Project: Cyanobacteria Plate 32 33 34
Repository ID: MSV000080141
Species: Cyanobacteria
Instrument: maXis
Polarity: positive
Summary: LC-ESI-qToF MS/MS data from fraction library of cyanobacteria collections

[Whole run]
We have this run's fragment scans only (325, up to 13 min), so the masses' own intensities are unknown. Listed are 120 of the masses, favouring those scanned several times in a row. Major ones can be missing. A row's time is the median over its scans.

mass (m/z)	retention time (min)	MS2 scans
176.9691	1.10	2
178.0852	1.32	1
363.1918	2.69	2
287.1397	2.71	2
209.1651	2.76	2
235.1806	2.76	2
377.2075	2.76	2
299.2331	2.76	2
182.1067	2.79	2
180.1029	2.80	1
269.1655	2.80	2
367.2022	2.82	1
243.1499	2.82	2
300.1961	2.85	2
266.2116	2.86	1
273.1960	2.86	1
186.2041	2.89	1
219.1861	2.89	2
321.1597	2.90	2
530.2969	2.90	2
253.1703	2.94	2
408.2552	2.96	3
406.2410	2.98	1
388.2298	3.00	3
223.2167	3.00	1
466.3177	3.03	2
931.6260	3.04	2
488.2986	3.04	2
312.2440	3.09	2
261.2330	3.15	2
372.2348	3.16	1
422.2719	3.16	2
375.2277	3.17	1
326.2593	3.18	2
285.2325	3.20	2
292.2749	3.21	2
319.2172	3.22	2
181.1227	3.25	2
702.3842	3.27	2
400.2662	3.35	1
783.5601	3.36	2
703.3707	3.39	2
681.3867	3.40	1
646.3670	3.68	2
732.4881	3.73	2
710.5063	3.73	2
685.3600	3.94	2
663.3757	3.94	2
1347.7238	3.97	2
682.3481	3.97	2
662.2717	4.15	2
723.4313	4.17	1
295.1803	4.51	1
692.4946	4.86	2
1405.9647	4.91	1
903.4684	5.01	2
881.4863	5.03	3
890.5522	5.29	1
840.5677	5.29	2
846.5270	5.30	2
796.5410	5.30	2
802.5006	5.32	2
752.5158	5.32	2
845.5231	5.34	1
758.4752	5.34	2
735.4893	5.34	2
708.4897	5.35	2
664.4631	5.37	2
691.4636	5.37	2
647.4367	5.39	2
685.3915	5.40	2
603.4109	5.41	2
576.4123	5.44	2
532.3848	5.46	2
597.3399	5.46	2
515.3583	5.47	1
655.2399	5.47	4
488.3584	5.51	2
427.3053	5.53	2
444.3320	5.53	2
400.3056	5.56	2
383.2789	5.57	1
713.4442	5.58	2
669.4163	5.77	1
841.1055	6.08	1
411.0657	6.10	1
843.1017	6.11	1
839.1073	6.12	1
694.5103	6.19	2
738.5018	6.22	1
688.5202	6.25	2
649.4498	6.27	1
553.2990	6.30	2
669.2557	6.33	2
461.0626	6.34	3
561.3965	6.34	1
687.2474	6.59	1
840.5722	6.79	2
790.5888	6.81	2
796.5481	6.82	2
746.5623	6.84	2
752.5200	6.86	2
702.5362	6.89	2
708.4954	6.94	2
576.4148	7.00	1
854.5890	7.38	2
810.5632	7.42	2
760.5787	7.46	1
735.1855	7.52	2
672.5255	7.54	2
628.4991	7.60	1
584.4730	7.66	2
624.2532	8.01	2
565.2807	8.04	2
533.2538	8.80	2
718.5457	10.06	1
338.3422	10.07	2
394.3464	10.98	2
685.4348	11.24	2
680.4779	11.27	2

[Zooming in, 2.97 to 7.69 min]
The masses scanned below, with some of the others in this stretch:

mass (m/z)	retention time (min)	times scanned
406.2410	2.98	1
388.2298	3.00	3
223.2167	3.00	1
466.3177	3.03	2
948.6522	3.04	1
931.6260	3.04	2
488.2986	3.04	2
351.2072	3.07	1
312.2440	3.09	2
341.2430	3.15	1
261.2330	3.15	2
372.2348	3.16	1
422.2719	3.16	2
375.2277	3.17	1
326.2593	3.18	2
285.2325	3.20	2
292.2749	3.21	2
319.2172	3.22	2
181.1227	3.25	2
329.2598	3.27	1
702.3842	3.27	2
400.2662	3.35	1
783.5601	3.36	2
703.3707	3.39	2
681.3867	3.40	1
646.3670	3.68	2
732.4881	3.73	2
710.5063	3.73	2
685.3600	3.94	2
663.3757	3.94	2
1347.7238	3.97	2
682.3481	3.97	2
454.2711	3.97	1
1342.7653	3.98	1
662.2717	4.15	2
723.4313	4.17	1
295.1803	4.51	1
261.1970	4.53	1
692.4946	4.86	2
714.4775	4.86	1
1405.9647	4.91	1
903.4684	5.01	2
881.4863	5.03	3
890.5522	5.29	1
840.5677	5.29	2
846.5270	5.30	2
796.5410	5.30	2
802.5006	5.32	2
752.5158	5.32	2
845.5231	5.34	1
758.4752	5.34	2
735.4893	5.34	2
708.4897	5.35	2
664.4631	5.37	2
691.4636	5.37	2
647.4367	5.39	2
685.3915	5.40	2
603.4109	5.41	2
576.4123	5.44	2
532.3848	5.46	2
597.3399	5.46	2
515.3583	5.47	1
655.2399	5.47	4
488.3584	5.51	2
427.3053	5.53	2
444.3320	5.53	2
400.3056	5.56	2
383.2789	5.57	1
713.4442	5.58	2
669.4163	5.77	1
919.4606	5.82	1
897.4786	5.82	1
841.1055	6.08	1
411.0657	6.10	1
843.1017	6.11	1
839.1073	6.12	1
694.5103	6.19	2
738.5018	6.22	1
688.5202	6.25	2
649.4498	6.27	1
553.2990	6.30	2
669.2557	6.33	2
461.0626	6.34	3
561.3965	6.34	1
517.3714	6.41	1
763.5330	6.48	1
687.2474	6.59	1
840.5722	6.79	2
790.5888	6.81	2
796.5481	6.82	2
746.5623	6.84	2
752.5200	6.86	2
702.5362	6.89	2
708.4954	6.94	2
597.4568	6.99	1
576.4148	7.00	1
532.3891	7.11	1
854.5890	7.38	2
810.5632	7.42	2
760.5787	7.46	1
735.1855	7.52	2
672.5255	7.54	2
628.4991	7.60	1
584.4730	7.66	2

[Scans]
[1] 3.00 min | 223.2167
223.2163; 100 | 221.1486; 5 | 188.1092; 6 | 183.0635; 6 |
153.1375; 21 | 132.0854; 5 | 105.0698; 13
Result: Ion C14H27N2+, likely [M+H]+ of C14H26N2; structure open. Estimated probability 0.96.
Fragment ions: m/z 223.2163 C14H27N2+ precursor | m/z 153.1375 C9H17N2+ (loss of C5H10) | m/z 105.0698 C8H9+

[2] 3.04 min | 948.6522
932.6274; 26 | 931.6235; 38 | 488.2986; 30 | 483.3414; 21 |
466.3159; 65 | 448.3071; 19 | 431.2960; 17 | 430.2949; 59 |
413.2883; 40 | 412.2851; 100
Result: Tentatively glycocholic acid, CC(CCC(=O)NCC(=O)O)C1CCC2C3C(O)CC4CC(O)CCC4(C)C3CC(O)C12C or a related isomer (C26H43NO6, [2M+NH4]+). This ion alone may not settle the call. Estimated probability 0.59.
Fragment ions: m/z 932.6274 C52H88N2O12+• | m/z 931.6235 C52H87N2O12+ (loss of NH3) | m/z 483.3414 C26H47N2O6+ | m/z 466.3159 C26H44NO6+ | m/z 448.3071 C26H42NO5+ | m/z 430.2949 C26H40NO4+ | m/z 412.2851 C26H38NO3+

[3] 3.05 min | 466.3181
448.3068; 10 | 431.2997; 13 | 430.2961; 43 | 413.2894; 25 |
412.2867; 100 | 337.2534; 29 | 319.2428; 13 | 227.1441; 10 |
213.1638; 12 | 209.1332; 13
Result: Elutes with scan 2, and the two masses fit one molecule, C26H43NO6, as [2M+NH4]+ there and [M+H]+ here. C26H43NO6, seen as [M+H]+. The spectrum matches glycocholic acid, CC(CCC(=O)NCC(=O)O)C1CCC2C3C(O)CC4CC(O)CCC4(C)C3CC(O)C12C (MSI level 2).
Fragment ions: m/z 448.3068 C26H42NO5+ (loss of H2O) | m/z 430.2961 C26H40NO4+ (loss of 2 H2O) | m/z 412.2867 C26H38NO3+ (loss of 3 H2O) | m/z 337.2534 C24H33O+ | m/z 319.2428 C24H31+ | m/z 227.1441 C16H19O+ | m/z 213.1638 C16H21+ | m/z 209.1332 C16H17+

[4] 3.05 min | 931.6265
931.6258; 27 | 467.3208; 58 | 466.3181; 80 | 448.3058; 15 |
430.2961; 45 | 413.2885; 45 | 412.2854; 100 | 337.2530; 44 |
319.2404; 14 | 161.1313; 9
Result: Elutes with scan 3, and together they fit one molecule, C26H43NO6, as [M+H]+ there and [2M+H]+ here. The ion is then C52H87N2O12+.
Fragment ions: m/z 931.6258 C52H87N2O12+ precursor | m/z 467.3208 C23H47O9+ | m/z 466.3181 C26H44NO6+ | m/z 448.3058 C26H42NO5+ | m/z 430.2961 C26H40NO4+ | m/z 412.2854 C26H38NO3+ | m/z 337.2530 C24H33O+ | m/z 319.2404 C24H31+ | m/z 161.1313 C12H17+

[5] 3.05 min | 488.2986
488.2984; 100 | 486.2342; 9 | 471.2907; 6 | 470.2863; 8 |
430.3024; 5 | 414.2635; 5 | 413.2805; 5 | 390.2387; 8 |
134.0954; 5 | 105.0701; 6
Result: Comes out with scan 3, and together they fit one molecule, C26H43NO6, as [M+H]+ there and [M+Na]+ here. That would make the ion C26H43NNaO6+.
Fragment ions: m/z 488.2984 C26H43NNaO6+ precursor | m/z 470.2863 C26H41NNaO5+ (loss of H2O) | m/z 430.3024 C25H43NaO4+• | m/z 134.0954 C9H12N+ | m/z 105.0701 C8H9+

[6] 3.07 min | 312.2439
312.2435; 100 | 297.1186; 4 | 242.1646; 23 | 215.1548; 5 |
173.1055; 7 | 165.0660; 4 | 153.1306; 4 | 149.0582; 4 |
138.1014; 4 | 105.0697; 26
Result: Fragments with one fitting formula: 105.0697 C8H9+. Ranked ion formulas (unconfirmed): C20H30N3+ 0.10.

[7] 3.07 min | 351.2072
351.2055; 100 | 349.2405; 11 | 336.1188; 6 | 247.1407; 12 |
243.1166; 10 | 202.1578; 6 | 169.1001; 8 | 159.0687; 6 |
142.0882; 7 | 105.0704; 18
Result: Ion C22H27N2O2+, likely [M+H]+ of C22H26N2O2; structure open.

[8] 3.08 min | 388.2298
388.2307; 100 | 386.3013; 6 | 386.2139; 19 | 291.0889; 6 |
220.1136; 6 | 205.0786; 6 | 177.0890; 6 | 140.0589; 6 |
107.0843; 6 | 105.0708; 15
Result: Fragments with one fitting formula: 105.0708 C8H9+.

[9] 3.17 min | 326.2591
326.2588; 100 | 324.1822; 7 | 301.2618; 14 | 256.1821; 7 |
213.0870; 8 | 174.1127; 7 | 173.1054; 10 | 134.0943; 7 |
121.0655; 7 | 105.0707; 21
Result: Ion formula probably C21H32N3+. A better scan would help confirm this.

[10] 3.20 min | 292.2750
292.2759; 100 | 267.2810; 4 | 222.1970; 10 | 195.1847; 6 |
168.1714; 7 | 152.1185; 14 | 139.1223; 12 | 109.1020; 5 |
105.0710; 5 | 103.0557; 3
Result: Ion C18H34N3+, likely [M+H]+ of C18H33N3; structure open. Estimated probability 0.76.
Fragment ions: m/z 292.2759 C18H34N3+ precursor | m/z 222.1970 C13H24N3+ (loss of C5H10) | m/z 195.1847 C12H23N2+ (loss of C6H11N) | m/z 152.1185 C8H14N3+ (loss of C10H20) | m/z 139.1223 C8H15N2+ (loss of C10H19N) | m/z 109.1020 C8H13+ (loss of C10H21N3)

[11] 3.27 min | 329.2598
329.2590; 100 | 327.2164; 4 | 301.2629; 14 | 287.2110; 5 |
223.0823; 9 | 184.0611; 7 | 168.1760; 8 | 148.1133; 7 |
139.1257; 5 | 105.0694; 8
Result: Ion C21H33N2O+, likely [M+H]+ of C21H32N2O; structure open.

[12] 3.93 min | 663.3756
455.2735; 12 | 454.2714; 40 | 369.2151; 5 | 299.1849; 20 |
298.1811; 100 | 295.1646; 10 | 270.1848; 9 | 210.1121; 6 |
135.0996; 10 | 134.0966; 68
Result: Ion C37H51N4O7+, likely [M+H]+ of C37H50N4O7; structure open. Estimated probability 1.00.
Fragment ions: m/z 298.1811 C19H24NO2+ | m/z 295.1646 C15H23N2O4+ | m/z 270.1848 C18H24NO+ | m/z 210.1121 C11H16NO3+ | m/z 134.0966 C9H12N+
Candidates for C37H50N4O7 [M+H]+, with the chance of each: 0.13 C#CCCCCC(C)C(=O)N(C)C(Cc1ccccc1)C(=O)NC(C)C(=O)N(C)C(C)C(=O)N(C)C(Cc1ccc(OC)cc1)C(=O)O (in silico) | 0.87 other

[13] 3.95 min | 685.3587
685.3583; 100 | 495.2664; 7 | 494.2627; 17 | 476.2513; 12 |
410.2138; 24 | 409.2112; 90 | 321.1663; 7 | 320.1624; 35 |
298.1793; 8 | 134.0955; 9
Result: Appears at about the same time as scan 12, and the two masses fit one molecule, C37H50N4O7, as [M+H]+ there and [M+Na]+ here. That would make the ion C37H50N4NaO7+.
Fragment ions: m/z 685.3583 C37H50N4NaO7+ precursor | m/z 134.0955 C9H12N+

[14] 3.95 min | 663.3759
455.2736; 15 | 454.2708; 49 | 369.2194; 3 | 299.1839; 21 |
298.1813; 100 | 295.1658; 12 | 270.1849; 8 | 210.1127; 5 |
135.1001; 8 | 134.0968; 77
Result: Ion C37H51N4O7+, likely [M+H]+ of C37H50N4O7; structure open. Estimated probability 1.00.
Fragment ions: m/z 298.1813 C19H24NO2+ | m/z 295.1658 C15H23N2O4+ | m/z 270.1849 C18H24NO+ | m/z 210.1127 C11H16NO3+ | m/z 134.0968 C9H12N+
Candidates for C37H50N4O7 [M+H]+, with the chance of each: 0.13 C#CCCCCC(C)C(=O)N(C)C(Cc1ccccc1)C(=O)NC(C)C(=O)N(C)C(C)C(=O)N(C)C(Cc1ccc(OC)cc1)C(=O)O (in silico) | 0.87 other

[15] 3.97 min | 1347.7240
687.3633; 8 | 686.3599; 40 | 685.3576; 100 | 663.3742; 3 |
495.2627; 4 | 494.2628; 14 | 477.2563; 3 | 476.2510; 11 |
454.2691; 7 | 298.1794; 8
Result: Comes out with scan 12, and together they fit one molecule, C37H50N4O7, as [M+H]+ there and [2M+Na]+ here. The ion is then C74H100N8NaO14+.

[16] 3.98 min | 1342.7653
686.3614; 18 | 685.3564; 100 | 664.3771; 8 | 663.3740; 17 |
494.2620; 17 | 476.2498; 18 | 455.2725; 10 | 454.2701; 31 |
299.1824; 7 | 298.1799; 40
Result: Elutes with scan 12, and together they fit one molecule, C37H50N4O7, as [M+H]+ there and [2M+NH4]+ here. That would make the ion C74H104N9O14+.

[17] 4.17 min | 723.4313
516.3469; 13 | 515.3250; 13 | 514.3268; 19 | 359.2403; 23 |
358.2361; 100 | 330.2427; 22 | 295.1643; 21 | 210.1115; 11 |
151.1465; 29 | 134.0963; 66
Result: Ion C40H59N4O8+, likely [M+H]+ of C40H58N4O8; structure open. Estimated probability 0.99.
Fragment ions: m/z 516.3469 C34H46NO3+ | m/z 514.3268 C29H44N3O5+ | m/z 330.2427 C21H32NO2+ | m/z 295.1643 C15H23N2O4+ | m/z 210.1115 C11H16NO3+ | m/z 134.0963 C9H12N+

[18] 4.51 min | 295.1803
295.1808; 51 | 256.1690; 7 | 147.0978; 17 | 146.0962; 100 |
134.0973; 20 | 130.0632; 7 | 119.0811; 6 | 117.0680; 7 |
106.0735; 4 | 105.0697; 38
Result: Ion C19H23N2O+, likely [M+H]+ of C19H22N2O; structure open. Estimated probability 0.89.
Fragment ions: m/z 295.1808 C19H23N2O+ precursor | m/z 256.1690 C17H22NO+ (loss of C2HN) | m/z 146.0962 C10H12N+ (loss of C9H11NO) | m/z 134.0973 C9H12N+ (loss of C10H11NO) | m/z 105.0697 C8H9+ (loss of C11H14N2O)

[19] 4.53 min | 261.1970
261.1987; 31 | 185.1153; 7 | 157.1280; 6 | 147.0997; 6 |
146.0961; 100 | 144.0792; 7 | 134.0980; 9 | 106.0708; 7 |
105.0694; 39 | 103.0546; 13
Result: Ion C16H25N2O+, likely [M+H]+ of C16H24N2O; structure open. Estimated probability 0.83.
Fragment ions: m/z 261.1987 C16H25N2O+ precursor | m/z 146.0961 C10H12N+ (loss of C6H13NO) | m/z 105.0694 C8H9+ (loss of C8H16N2O) | m/z 103.0546 C8H7+ (loss of C8H18N2O)

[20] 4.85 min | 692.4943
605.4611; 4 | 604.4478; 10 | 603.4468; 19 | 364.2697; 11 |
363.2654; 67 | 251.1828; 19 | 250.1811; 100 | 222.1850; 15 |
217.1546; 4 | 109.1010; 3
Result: Ion C37H66N5O7+, likely [M+H]+ of C37H65N5O7; structure open. Estimated probability 0.93. Class: Carboxylic acids and derivatives.
Fragment ions: m/z 605.4611 C34H61N4O5+ (loss of C3H5NO2) | m/z 604.4478 C35H60N2O6+• | m/z 603.4468 C34H59N4O5+ (loss of C3H7NO2) | m/z 363.2654 C21H35N2O3+ | m/z 250.1811 C15H24NO2+ | m/z 222.1850 C14H24NO+ | m/z 217.1546 C10H21N2O3+
Candidates for C37H65N5O7 [M+H]+, with the chance of each: 0.22 C#CCCCCC(C)C(=O)N(C)C(C(=O)N(C)C(C(=O)NC(C(=O)N(C)C(C(=O)NC(C)C(=O)O)C(C)CC)C(C)CC)C(C)C)C(C)C (in silico) | 0.78 other

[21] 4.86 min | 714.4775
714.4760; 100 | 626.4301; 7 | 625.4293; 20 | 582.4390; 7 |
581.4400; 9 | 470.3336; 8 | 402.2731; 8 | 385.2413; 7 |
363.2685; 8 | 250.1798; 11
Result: Elutes with scan 20, and the two masses fit one molecule, C37H65N5O7, as [M+H]+ there and [M+Na]+ here. That would make the ion C37H65N5NaO7+.
Fragment ions: m/z 714.4760 C37H65N5NaO7+ precursor | m/z 385.2413 C16H34N4NaO5+ | m/z 363.2685 C26H35O+ | m/z 250.1798 C15H24NO2+

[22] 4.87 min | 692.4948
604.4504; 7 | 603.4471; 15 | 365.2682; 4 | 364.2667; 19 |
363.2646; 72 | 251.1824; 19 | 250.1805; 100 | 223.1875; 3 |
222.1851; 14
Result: Ion C37H66N5O7+, likely [M+H]+ of C37H65N5O7; structure open. Estimated probability 0.93.
Fragment ions: m/z 603.4471 C34H59N4O5+ (loss of C3H7NO2) | m/z 363.2646 C21H35N2O3+ | m/z 250.1805 C15H24NO2+ | m/z 222.1851 C14H24NO+
Candidates for C37H65N5O7 [M+H]+, with the chance of each: 0.22 C#CCCCCC(C)C(=O)N(C)C(C(=O)N(C)C(C(=O)NC(C(=O)N(C)C(C(=O)NC(C)C(=O)O)C(C)CC)C(C)CC)C(C)C)C(C)C (in silico) | 0.78 other

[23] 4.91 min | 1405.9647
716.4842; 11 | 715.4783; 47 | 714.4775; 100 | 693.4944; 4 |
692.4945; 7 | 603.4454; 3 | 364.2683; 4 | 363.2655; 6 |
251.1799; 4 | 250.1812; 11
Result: Comes out with scan 20, and together they fit one molecule, C37H65N5O7, as [M+H]+ there and [2M+Na]+ here. That would make the ion C74H130N10NaO14+.

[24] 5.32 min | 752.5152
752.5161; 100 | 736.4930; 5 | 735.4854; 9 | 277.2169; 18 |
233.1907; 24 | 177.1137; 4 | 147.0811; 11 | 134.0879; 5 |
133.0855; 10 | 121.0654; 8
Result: Ion C38H74NO13+, likely [M+NH4]+ of C38H70O13; structure open. Estimated probability 0.96.
Fragment ions: m/z 752.5161 C38H74NO13+ precursor | m/z 735.4854 C38H71O13+ (loss of NH3) | m/z 277.2169 C18H29O2+ | m/z 233.1907 C16H25O+ | m/z 177.1137 C11H15NO+• | m/z 147.0811 C10H11O+ | m/z 133.0855 C6H13O3+ | m/z 121.0654 C8H9O+
Candidates for C38H70O13 [M+NH4]+, with the chance of each: 0.48 CC(C)(C)CC(C)(C)c1ccc(OCCOCCOCCOCCOCCOCCOCCOCCOCCOCCOCCOCCO)cc1 | 0.12 CCCCCCCCc1ccc(OCCOCCOCCOCCOCCOCCOCCOCCOCCOCCOCCOCCO)cc1 | 0.40 other

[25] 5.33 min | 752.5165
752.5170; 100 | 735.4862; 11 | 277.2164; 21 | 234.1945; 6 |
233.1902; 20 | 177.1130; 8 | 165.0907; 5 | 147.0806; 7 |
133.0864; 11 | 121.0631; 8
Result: Ion C38H74NO13+, likely [M+NH4]+ of C38H70O13; structure open. Estimated probability 0.97.
Fragment ions: m/z 752.5170 C38H74NO13+ precursor | m/z 735.4862 C38H71O13+ (loss of NH3) | m/z 277.2164 C18H29O2+ | m/z 233.1902 C16H25O+ | m/z 177.1130 C8H17O4+ | m/z 165.0907 C10H13O2+ | m/z 147.0806 C10H11O+ | m/z 133.0864 C6H13O3+
Candidates for C38H70O13 [M+NH4]+, with the chance of each: 0.48 CC(C)(C)CC(C)(C)c1ccc(OCCOCCOCCOCCOCCOCCOCCOCCOCCOCCOCCOCCO)cc1 | 0.12 CCCCCCCCc1ccc(OCCOCCOCCOCCOCCOCCOCCOCCOCCOCCOCCOCCO)cc1 | 0.40 other

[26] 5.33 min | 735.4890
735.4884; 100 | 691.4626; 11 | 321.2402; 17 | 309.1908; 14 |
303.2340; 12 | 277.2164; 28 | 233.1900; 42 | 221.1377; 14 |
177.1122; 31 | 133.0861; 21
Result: Elutes with scan 24, and together they fit one molecule, C38H70O13, as [M+NH4]+ there and [M+H]+ here. Tentatively CC(C)(C)CC(C)(C)c1ccc(OCCOCCOCCOCCOCCOCCOCCOCCOCCOCCOCCOCCO)cc1 or a related isomer (C38H70O13, [M+H]+). Estimated probability 0.51.
Fragment ions: m/z 735.4884 C38H71O13+ precursor | m/z 691.4626 C36H67O12+ (loss of C2H4O) | m/z 321.2402 C20H33O3+ | m/z 309.1908 C14H29O7+ | m/z 277.2164 C18H29O2+ | m/z 233.1900 C16H25O+ | m/z 221.1377 C10H21O5+ | m/z 177.1122 C8H17O4+ | m/z 133.0861 C6H13O3+
Candidates for C38H70O13 [M+H]+, with the chance of each: 0.23 CC(C)(C)CC(C)(C)c1ccc(OCCOCCOCCOCCOCCOCCOCCOCCOCCOCCOCCOCCO)cc1 | 0.04 CCCCCCCCc1ccc(OCCOCCOCCOCCOCCOCCOCCOCCOCCOCCOCCOCCO)cc1 | 0.73 other

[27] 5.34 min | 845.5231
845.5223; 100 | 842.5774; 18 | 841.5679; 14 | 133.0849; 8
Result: Ion formula probably C42H78NaO15+. This ion alone may not settle the call.

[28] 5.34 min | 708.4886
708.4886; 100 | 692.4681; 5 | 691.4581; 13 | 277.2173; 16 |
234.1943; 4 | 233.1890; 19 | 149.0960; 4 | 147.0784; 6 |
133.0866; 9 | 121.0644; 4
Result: Ion C36H70NO12+, likely [M+NH4]+ of C36H66O12; structure open. Estimated probability 0.92.
Fragment ions: m/z 708.4886 C36H70NO12+ precursor | m/z 691.4581 C36H67O12+ (loss of NH3) | m/z 277.2173 C18H29O2+ | m/z 233.1890 C16H25O+ | m/z 149.0960 C10H13O+ | m/z 133.0866 C6H13O3+ | m/z 121.0644 C8H9O+
Candidates for C36H66O12 [M+NH4]+, with the chance of each: 0.51 Octoxynol-11, CC(C)(C)CC(C)(C)c1ccc(OCCOCCOCCOCCOCCOCCOCCOCCOCCOCCOCCO)cc1 | 0.11 CCCCCCCCc1ccc(OCCOCCOCCOCCOCCOCCOCCOCCOCCOCCOCCO)cc1 | 0.38 other

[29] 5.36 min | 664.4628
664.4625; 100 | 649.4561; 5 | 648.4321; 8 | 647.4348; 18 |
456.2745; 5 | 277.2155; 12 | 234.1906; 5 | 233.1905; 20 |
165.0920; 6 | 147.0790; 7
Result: Composition C34H66NO11+; not identified further. Estimated probability 0.97.
Fragment ions: m/z 664.4625 C34H66NO11+ precursor | m/z 648.4321 C33H62NO11+ (loss of CH4) | m/z 647.4348 C34H63O11+ (loss of NH3) | m/z 277.2155 C18H29O2+ | m/z 233.1905 C16H25O+ | m/z 165.0920 C10H13O2+

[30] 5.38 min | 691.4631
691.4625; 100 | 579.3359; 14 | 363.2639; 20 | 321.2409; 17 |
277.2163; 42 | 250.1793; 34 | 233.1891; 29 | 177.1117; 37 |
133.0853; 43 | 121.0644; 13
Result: Appears at about the same time as scan 28, and the two masses fit one molecule, C36H66O12, as [M+NH4]+ there and [M+H]+ here. Tentatively Octoxynol-11, CC(C)(C)CC(C)(C)c1ccc(OCCOCCOCCOCCOCCOCCOCCOCCOCCOCCOCCO)cc1 or a related isomer (C36H66O12, [M+H]+). Estimated probability 0.51.
Fragment ions: m/z 691.4625 C36H67O12+ precursor | m/z 579.3359 C28H51O12+ (loss of C8H16) | m/z 321.2409 C20H33O3+ | m/z 277.2163 C18H29O2+ | m/z 233.1891 C16H25O+ | m/z 177.1117 C8H17O4+ | m/z 133.0853 C6H13O3+ | m/z 121.0644 C8H9O+
Candidates for C36H66O12 [M+H]+, with the chance of each: 0.34 Octoxynol-11, CC(C)(C)CC(C)(C)c1ccc(OCCOCCOCCOCCOCCOCCOCCOCCOCCOCCOCCO)cc1 | 0.11 CCCCCCCCc1ccc(OCCOCCOCCOCCOCCOCCOCCOCCOCCOCCOCCO)cc1 | 0.55 other

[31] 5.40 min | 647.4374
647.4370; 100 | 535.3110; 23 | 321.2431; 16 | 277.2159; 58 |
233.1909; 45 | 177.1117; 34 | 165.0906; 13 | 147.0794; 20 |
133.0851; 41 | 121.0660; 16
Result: Tentatively Oxtoxynol-10, CC(C)(C)CC(C)(C)c1ccc(OCCOCCOCCOCCOCCOCCOCCOCCOCCOCCO)cc1 or a related isomer (C34H62O11, [M+H]+). Estimated probability 0.52.
Fragment ions: m/z 647.4370 C34H63O11+ precursor | m/z 535.3110 C26H47O11+ (loss of C8H16) | m/z 321.2431 C20H33O3+ | m/z 277.2159 C18H29O2+ | m/z 233.1909 C16H25O+ | m/z 177.1117 C8H17O4+ | m/z 165.0906 C10H13O2+ | m/z 147.0794 C10H11O+ | m/z 133.0851 C6H13O3+
Candidates for C34H62O11 [M+H]+, with the chance of each: 0.36 Oxtoxynol-10, CC(C)(C)CC(C)(C)c1ccc(OCCOCCOCCOCCOCCOCCOCCOCCOCCOCCO)cc1 | 0.06 CCCCCC(C)(C)c1ccc(OCCOCCOCCOCCOCCOCCOCCOCCOCCOCCO)cc1 | 0.03 CCCCCCCCc1ccc(OCCOCCOCCOCCOCCOCCOCCOCCOCCOCCO)cc1 | 0.55 other

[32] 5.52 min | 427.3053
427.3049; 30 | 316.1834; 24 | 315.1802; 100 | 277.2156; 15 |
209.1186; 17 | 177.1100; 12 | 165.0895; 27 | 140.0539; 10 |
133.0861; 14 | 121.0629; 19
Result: Composition C24H43O6+; not identified further. This ion alone may not settle the call. Estimated probability 0.96.
Fragment ions: m/z 427.3049 C24H43O6+ precursor | m/z 315.1802 C16H27O6+ (loss of C8H16) | m/z 277.2156 C18H29O2+ (loss of C6H14O4)

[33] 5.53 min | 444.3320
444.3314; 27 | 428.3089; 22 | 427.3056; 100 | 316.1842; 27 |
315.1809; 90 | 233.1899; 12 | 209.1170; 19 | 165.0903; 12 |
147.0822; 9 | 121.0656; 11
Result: [M+NH4]+ of C24H42O6, probably CC(C)(C)CC(C)(C)c1ccc(OCCOCCOCCOCCOCCO)cc1. Estimated probability 0.74. Class: Benzene and substituted derivatives.
Fragment ions: m/z 444.3314 C24H46NO6+ precursor | m/z 427.3056 C24H43O6+ (loss of NH3) | m/z 315.1809 C16H27O6+ (piece *c1ccc(OCCOCCOCCOCCOCCO)cc1) | m/z 233.1899 C16H25O+ (piece *CCOc1ccc(C(C)(C)CC(C)(C)C)cc1) | m/z 209.1170 C12H17O3+ | m/z 165.0903 C10H13O2+ | m/z 121.0656 C8H9O+
Candidates for C24H42O6 [M+NH4]+, with the chance of each: 0.74 CC(C)(C)CC(C)(C)c1ccc(OCCOCCOCCOCCOCCO)cc1 | 0.05 CCCCCC(C)(C)c1ccc(OCCOCCOCCOCCOCCO)cc1 | 0.21 other

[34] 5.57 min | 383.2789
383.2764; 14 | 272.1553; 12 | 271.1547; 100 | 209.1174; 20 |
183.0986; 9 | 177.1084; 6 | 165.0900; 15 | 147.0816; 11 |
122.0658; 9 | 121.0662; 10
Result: Tentatively Triton X-45(n=4), CC(C)(C)CC(C)(C)c1ccc(OCCOCCOCCOCCO)cc1 (C22H38O5, [M+H]+). Estimated probability 0.69.
Fragment ions: m/z 383.2764 C22H39O5+ precursor | m/z 271.1547 C14H23O5+ (loss of C8H16) | m/z 209.1174 C12H17O3+ (loss of C10H22O2) | m/z 165.0900 C10H13O2+
Candidates for C22H38O5 [M+H]+, with the chance of each: 0.69 Triton X-45(n=4), CC(C)(C)CC(C)(C)c1ccc(OCCOCCOCCOCCO)cc1 | 0.04 CCCCCC(C)(C)c1ccc(OCCOCCOCCOCCO)cc1 | 0.27 other

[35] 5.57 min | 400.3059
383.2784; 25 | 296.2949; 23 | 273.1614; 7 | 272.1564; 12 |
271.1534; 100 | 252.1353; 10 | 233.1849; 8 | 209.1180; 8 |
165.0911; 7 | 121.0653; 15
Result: Elutes with scan 34, and the two masses fit one molecule, C22H38O5, as [M+H]+ there and [M+NH4]+ here. So this ion is probably C22H42NO5+.
Fragment ions: m/z 383.2784 C22H39O5+ (loss of NH3) | m/z 296.2949 C19H38NO+ (loss of C3H4O4) | m/z 271.1534 C14H23O5+ (loss of C8H19N) | m/z 209.1180 C12H17O3+ | m/z 165.0911 C10H13O2+ | m/z 121.0653 C8H9O+

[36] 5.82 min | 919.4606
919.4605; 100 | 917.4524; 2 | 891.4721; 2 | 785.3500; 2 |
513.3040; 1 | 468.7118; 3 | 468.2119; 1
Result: Ion formula probably C46H68N6NaO10S+. This ion alone may not settle the call.

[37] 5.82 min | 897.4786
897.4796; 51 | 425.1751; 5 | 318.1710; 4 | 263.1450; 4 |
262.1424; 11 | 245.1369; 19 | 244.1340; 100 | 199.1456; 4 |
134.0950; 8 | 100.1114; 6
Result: Tentatively carriebowmide sulfone, CCCC1NC(=O)C(C)NC(=O)C(CC(C)C)N(C)C(=O)C(Cc2ccccc2)NC(=O)C(CCS(C)(=O)=O)NC(=O)C(Cc2ccccc2)N(C)C(=O)C(C(C)C)OC(=O)C1C or a related isomer (C46H68N6O10S, [M+H]+). Estimated probability 0.51.
Fragment ions: m/z 897.4796 C46H69N6O10S+ precursor | m/z 244.1340 C15H18NO2+ | m/z 100.1114 C6H14N+
Candidates for C46H68N6O10S [M+H]+, with the chance of each: 0.35 carriebowmide sulfone, CCCC1NC(=O)C(C)NC(=O)C(CC(C)C)N(C)C(=O)C(Cc2ccccc2)NC(=O)C(CCS(C)(=O)=O)NC(=O)C(Cc2ccccc2)N(C)C(=O)C(C(C)C)OC(=O)C1C | 0.65 other

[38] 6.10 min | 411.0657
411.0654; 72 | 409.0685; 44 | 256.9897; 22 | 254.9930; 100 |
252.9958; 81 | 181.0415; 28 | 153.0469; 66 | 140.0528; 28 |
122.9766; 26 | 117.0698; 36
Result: Fragments with one fitting formula: 117.0698 C9H9+.

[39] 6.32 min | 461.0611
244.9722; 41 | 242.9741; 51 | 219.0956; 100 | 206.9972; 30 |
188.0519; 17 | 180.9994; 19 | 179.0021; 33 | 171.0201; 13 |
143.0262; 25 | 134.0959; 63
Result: Tentatively Barbamide, COC(=CC(=O)N(C)C(Cc1ccccc1)c1nccs1)CC(C)C(Cl)(Cl)Cl (C20H23Cl3N2O2S, [M+H]+). Estimated probability 0.53.
Fragment ions: m/z 242.9741 C6H9Cl2N2O2S+ | m/z 206.9972 C8H9Cl2O2+ | m/z 188.0519 C11H10NS+ | m/z 179.0021 C7H9Cl2O+ | m/z 171.0201 C8H8ClO2+ | m/z 143.0262 C7H8ClO+ | m/z 134.0959 C9H12N+
Candidates for C20H23Cl3N2O2S [M+H]+, with the chance of each: 0.53 Barbamide, COC(=CC(=O)N(C)C(Cc1ccccc1)c1nccs1)CC(C)C(Cl)(Cl)Cl | 0.47 other

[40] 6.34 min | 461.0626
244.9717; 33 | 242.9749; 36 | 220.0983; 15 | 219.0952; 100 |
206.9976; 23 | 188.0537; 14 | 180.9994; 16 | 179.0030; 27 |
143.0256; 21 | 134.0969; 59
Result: Tentatively Barbamide, COC(=CC(=O)N(C)C(Cc1ccccc1)c1nccs1)CC(C)C(Cl)(Cl)Cl (C20H23Cl3N2O2S, [M+H]+). Estimated probability 0.53.
Fragment ions: m/z 188.0537 C11H10NS+ | m/z 143.0256 C7H8ClO+ | m/z 134.0969 C9H12N+
Candidates for C20H23Cl3N2O2S [M+H]+, with the chance of each: 0.53 Barbamide, COC(=CC(=O)N(C)C(Cc1ccccc1)c1nccs1)CC(C)C(Cl)(Cl)Cl | 0.47 other

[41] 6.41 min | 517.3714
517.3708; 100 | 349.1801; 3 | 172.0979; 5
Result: Composition C26H54NaO8+; not identified further. This ion alone may not settle the call.

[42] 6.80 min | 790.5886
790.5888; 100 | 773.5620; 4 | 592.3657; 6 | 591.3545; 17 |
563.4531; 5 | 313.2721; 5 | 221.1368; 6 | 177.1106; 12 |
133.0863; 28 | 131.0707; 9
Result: Losses from the precursor: NH3 to 773.5620. Fragments with one fitting formula: 133.0863 C6H13O3+, 131.0707 C6H11O3+. Often a marker: 133.0863 (polyethylene glycol unit); isomers are possible.

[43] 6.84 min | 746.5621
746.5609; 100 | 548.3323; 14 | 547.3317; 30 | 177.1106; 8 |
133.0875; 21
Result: Ion formula probably C37H80NO13+. Estimated probability 0.75.
Fragment ions: m/z 746.5609 C37H80NO13+ precursor | m/z 547.3317 C24H51O13+ (loss of C13H29N)

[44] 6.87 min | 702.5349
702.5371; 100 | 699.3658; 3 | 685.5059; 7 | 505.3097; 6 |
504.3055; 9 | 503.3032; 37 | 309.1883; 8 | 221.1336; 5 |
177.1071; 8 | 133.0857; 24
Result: Ion C35H76NO12+, likely [M+NH4]+ of C35H72O12; structure open. Estimated probability 0.87. Class: Organooxygen compounds.
Fragment ions: m/z 702.5371 C35H76NO12+ precursor | m/z 685.5059 C35H73O12+ (loss of NH3) | m/z 503.3032 C22H47O12+ (loss of C13H29N) | m/z 221.1336 C17H17+ | m/z 133.0857 C6H13O3+
Candidates for C35H72O12 [M+NH4]+, with the chance of each: 0.06 CCCCCCCCCCCC(C)OCCOCCOCCOCCOCCOCCOCCOCCOCCOCCOCCO (in silico) | 0.05 CCCCCCCCCCCCCOCCOCCOCCOCCOCCOCCOCCOCCOCCOCCOCCO | 0.89 other

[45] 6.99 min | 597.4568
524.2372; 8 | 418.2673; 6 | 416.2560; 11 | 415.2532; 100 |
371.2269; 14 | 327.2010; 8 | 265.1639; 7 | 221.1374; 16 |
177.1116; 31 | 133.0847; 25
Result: Ion C31H65O10+, likely [M+H]+ of C31H64O10; structure open. Estimated probability 0.93.
Fragment ions: m/z 415.2532 C18H39O10+ (loss of C13H26) | m/z 371.2269 C16H35O9+ | m/z 327.2010 C14H31O8+ | m/z 265.1639 C12H25O6+ | m/z 221.1374 C10H21O5+ | m/z 177.1116 C8H17O4+
Candidates for C31H64O10 [M+H]+, with the chance of each: 0.07 CCCCCCCCCCCC(C)OCCOCCOCCOCCOCCOCCOCCOCCOCCO (in silico) | 0.06 CCCCCCCCCCCCCOCCOCCOCCOCCOCCOCCOCCOCCOCCO | 0.04 CCCCCCCC(CCCCC)OCCOCCOCCOCCOCCOCCOCCOCCOCCO | 0.83 other

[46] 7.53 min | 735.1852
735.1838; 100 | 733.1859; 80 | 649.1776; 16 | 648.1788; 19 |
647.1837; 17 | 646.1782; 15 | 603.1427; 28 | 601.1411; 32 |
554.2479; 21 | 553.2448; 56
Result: Losses from the precursor: C5H8O4 to 603.1427.

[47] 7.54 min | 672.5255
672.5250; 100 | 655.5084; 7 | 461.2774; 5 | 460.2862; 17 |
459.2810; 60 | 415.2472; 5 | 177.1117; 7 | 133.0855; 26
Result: Ion formula probably C34H74NO11+. Estimated probability 0.53.
Fragment ions: m/z 672.5250 C34H74NO11+ precursor | m/z 459.2810 C20H43O11+ | m/z 177.1117 C8H17O4+ | m/z 133.0855 C6H13O3+

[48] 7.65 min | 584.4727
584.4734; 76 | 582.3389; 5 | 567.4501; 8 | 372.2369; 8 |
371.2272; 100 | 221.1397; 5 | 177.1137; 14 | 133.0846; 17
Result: Ion C30H66NO9+, likely [M+NH4]+ of C30H62O9; structure open. A better scan would help confirm this. Estimated probability 0.75.
Fragment ions: m/z 584.4734 C30H66NO9+ precursor | m/z 567.4501 C30H63O9+ (loss of NH3) | m/z 371.2272 C16H35O9+ | m/z 221.1397 C10H21O5+ | m/z 177.1137 C11H15NO+•
Candidates for C30H62O9 [M+NH4]+, with the chance of each: 0.31 CCCCCCCCCCCCCCOCCOCCOCCOCCOCCOCCOCCOCCO | 0.03 CCCCCCCCCCCCC(C)OCCOCCOCCOCCOCCOCCOCCOCCO (in silico) | 0.66 other

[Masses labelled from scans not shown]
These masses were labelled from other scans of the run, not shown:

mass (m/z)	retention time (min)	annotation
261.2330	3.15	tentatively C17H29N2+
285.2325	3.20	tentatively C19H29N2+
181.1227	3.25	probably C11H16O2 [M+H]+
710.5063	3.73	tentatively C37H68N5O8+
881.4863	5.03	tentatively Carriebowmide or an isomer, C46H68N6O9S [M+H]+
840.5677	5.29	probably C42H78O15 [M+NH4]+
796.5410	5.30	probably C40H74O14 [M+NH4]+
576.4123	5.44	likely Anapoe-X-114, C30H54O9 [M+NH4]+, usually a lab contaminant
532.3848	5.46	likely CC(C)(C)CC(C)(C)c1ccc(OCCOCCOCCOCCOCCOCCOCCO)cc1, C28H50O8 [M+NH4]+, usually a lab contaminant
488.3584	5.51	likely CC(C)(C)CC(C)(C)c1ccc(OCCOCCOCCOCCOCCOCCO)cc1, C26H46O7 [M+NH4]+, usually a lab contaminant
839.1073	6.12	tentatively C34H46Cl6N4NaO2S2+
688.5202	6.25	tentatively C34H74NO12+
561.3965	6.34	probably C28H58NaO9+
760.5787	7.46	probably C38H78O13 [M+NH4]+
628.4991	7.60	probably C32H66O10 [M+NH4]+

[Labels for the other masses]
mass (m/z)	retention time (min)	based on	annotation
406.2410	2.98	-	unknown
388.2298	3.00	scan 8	unknown
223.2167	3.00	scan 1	probably C14H26N2 [M+H]+
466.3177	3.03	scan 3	putatively glycocholic acid, C26H43NO6 [M+H]+
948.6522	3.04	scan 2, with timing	probably [2M+NH4]+ of the molecule that gives 466.3177 (putatively glycocholic acid)
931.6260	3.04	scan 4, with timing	probably [2M+H]+ of the molecule that gives 466.3177 (putatively glycocholic acid)
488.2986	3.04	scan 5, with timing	probably [M+Na]+ of the molecule that gives 466.3177 (putatively glycocholic acid)
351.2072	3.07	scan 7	probably C22H26N2O2 [M+H]+
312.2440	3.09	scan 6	unknown
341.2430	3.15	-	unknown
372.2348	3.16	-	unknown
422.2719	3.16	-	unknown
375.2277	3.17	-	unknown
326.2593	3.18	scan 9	tentatively C21H32N3+
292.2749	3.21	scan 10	probably C18H33N3 [M+H]+
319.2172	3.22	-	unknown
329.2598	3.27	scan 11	probably C21H32N2O [M+H]+
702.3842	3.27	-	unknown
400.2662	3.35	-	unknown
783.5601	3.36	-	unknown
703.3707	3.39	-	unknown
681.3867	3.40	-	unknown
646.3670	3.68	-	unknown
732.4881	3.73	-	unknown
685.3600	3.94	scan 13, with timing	probably [M+Na]+ of the molecule that gives 663.3757 (C37H50N4O7)
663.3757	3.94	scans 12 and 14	probably C37H50N4O7 [M+H]+
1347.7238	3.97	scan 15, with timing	probably [2M+Na]+ of the molecule that gives 663.3757 (C37H50N4O7)
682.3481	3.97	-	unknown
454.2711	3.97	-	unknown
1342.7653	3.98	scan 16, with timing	probably [2M+NH4]+ of the molecule that gives 663.3757 (C37H50N4O7)
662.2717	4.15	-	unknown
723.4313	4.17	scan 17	probably C40H58N4O8 [M+H]+
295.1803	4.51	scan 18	probably C19H22N2O [M+H]+
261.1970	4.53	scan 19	probably C16H24N2O [M+H]+
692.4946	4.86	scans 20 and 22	probably C37H65N5O7 [M+H]+
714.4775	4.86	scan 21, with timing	probably [M+Na]+ of the molecule that gives 692.4946 (C37H65N5O7)
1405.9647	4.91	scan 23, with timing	probably [2M+Na]+ of the molecule that gives 692.4946 (C37H65N5O7)
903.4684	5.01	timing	probably [M+Na]+ of the molecule that gives 881.4863 (tentatively Carriebowmide or an isomer)
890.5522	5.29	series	likely an ethoxylated polymer, in a series 44.026 Da apart in neutral mass
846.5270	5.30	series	likely an ethoxylated polymer, in a series 44.026 Da apart in neutral mass
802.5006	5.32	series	likely an ethoxylated polymer, in a series 44.026 Da apart in neutral mass
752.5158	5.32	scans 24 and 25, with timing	probably [M+NH4]+ of the molecule that gives 735.4893 (C38H70O13), usually a lab contaminant
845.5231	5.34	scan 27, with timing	probably [M+Na]+ of the molecule that gives 840.5677 (C42H78O15)
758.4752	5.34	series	likely an ethoxylated polymer, in a series 44.026 Da apart in neutral mass
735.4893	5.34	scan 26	tentatively CC(C)(C)CC(C)(C)c1ccc(OCCOCCOCCOCCOCCOCCOCCOCCOCCOCCOCCOCCO)cc1 or an isomer, C38H70O13 [M+H]+, usually a lab contaminant
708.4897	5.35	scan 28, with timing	probably [M+NH4]+ of the molecule that gives 691.4636 (tentatively Octoxynol-11 or an isomer), usually a lab contaminant
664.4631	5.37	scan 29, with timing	probably [M+NH4]+ of the molecule that gives 647.4367 (tentatively Oxtoxynol-10 or an isomer), usually a lab contaminant
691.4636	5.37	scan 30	tentatively Octoxynol-11 or an isomer, C36H66O12 [M+H]+, usually a lab contaminant
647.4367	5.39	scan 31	tentatively Oxtoxynol-10 or an isomer, C34H62O11 [M+H]+, usually a lab contaminant
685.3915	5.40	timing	probably [M+K]+ of the molecule that gives 647.4367 (tentatively Oxtoxynol-10 or an isomer), usually a lab contaminant
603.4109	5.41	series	likely an ethoxylated polymer, in a series 44.026 Da apart in neutral mass
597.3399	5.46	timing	probably [M+K]+ of the molecule that gives 576.4123 (likely Anapoe-X-114), usually a lab contaminant
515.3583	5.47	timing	probably [M+H]+ of the molecule that gives 532.3848 (C28H50O8), usually a lab contaminant
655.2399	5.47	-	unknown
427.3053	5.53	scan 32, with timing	probably [M+H]+ of the molecule that gives 444.3320 (likely CC(C)(C)CC(C)(C)c1ccc(OCCOCCOCCOCCOCCO)cc1), usually a lab contaminant
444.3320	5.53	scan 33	likely CC(C)(C)CC(C)(C)c1ccc(OCCOCCOCCOCCOCCO)cc1, C24H42O6 [M+NH4]+, usually a lab contaminant
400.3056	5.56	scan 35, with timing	probably [M+NH4]+ of the molecule that gives 383.2789 (tentatively Triton X-45(n=4)), usually a lab contaminant
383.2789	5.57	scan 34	tentatively Triton X-45(n=4), C22H38O5 [M+H]+, usually a lab contaminant
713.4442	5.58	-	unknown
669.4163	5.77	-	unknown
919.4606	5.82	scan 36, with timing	probably [M+Na]+ of the molecule that gives 897.4786 (tentatively carriebowmide sulfone or an isomer)
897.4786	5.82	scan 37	tentatively carriebowmide sulfone or an isomer, C46H68N6O10S [M+H]+
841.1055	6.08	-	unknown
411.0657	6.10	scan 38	unknown
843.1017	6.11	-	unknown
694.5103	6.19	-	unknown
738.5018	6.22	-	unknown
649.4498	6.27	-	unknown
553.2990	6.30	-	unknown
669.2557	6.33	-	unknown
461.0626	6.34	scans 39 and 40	tentatively Barbamide, C20H23Cl3N2O2S [M+H]+
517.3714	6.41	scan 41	probably C26H54NaO8+
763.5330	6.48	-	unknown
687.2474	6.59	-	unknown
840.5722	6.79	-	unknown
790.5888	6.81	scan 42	unknown
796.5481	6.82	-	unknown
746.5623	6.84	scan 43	tentatively C37H80NO13+
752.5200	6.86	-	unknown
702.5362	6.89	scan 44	probably C35H72O12 [M+NH4]+
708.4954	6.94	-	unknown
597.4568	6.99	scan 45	probably C31H64O10 [M+H]+
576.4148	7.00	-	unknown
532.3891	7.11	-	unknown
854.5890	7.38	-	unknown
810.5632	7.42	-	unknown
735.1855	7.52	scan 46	unknown
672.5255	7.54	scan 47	tentatively C34H74NO11+
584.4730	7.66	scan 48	probably C30H62O9 [M+NH4]+

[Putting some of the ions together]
- At 3.03 min, 4 masses probably come from one molecule, putatively glycocholic acid (C26H43NO6): 466.3177 [M+H]+, 488.2986 [M+Na]+, 931.6260 [2M+H]+ and 948.6522 [2M+NH4]+.
- At 3.94 min, 4 masses probably come from one molecule, C37H50N4O7: 663.3757 [M+H]+, 685.3600 [M+Na]+, 1347.7238 [2M+Na]+ and 1342.7653 [2M+NH4]+.
- At 4.86 min, 3 masses probably come from one molecule, C37H65N5O7: 692.4946 [M+H]+, 714.4775 [M+Na]+ and 1405.9647 [2M+Na]+.
- At 5.03 min, 2 masses probably come from one molecule, tentatively Carriebowmide or an isomer (C46H68N6O9S): 881.4863 [M+H]+ and 903.4684 [M+Na]+.
- At 5.29 min, 2 masses probably come from one molecule, C42H78O15: 840.5677 [M+NH4]+ and 845.5231 [M+Na]+.
- At 5.34 min, 2 masses probably come from one molecule, tentatively CC(C)(C)CC(C)(C)c1ccc(OCCOCCOCCOCCOCCOCCOCCOCCOCCOCCOCCOCCO)cc1 or an isomer (C38H70O13), usually a lab contaminant: 735.4893 [M+H]+ and 752.5158 [M+NH4]+.
- At 5.37 min, 2 masses probably come from one molecule, tentatively Octoxynol-11 or an isomer (C36H66O12), usually a lab contaminant: 691.4636 [M+H]+ and 708.4897 [M+NH4]+.
- At 5.39 min, 3 masses probably come from one molecule, tentatively Oxtoxynol-10 or an isomer (C34H62O11), usually a lab contaminant: 647.4367 [M+H]+, 664.4631 [M+NH4]+ and 685.3915 [M+K]+.
- At 5.44 min, 2 masses probably come from one molecule, likely Anapoe-X-114 (C30H54O9), usually a lab contaminant: 576.4123 [M+NH4]+ and 597.3399 [M+K]+.
- At 5.46 min, 2 masses probably come from one molecule, likely CC(C)(C)CC(C)(C)c1ccc(OCCOCCOCCOCCOCCOCCOCCO)cc1 (C28H50O8), usually a lab contaminant: 532.3848 [M+NH4]+ and 515.3583 [M+H]+.
- At 5.53 min, 2 masses probably come from one molecule, likely CC(C)(C)CC(C)(C)c1ccc(OCCOCCOCCOCCOCCO)cc1 (C24H42O6), usually a lab contaminant: 444.3320 [M+NH4]+ and 427.3053 [M+H]+.
- At 5.57 min, 2 masses probably come from one molecule, tentatively Triton X-45(n=4) (C22H38O5), usually a lab contaminant: 383.2789 [M+H]+ and 400.3056 [M+NH4]+.
- At 5.82 min, 2 masses probably come from one molecule, tentatively carriebowmide sulfone or an isomer (C46H68N6O10S): 897.4786 [M+H]+ and 919.4606 [M+Na]+.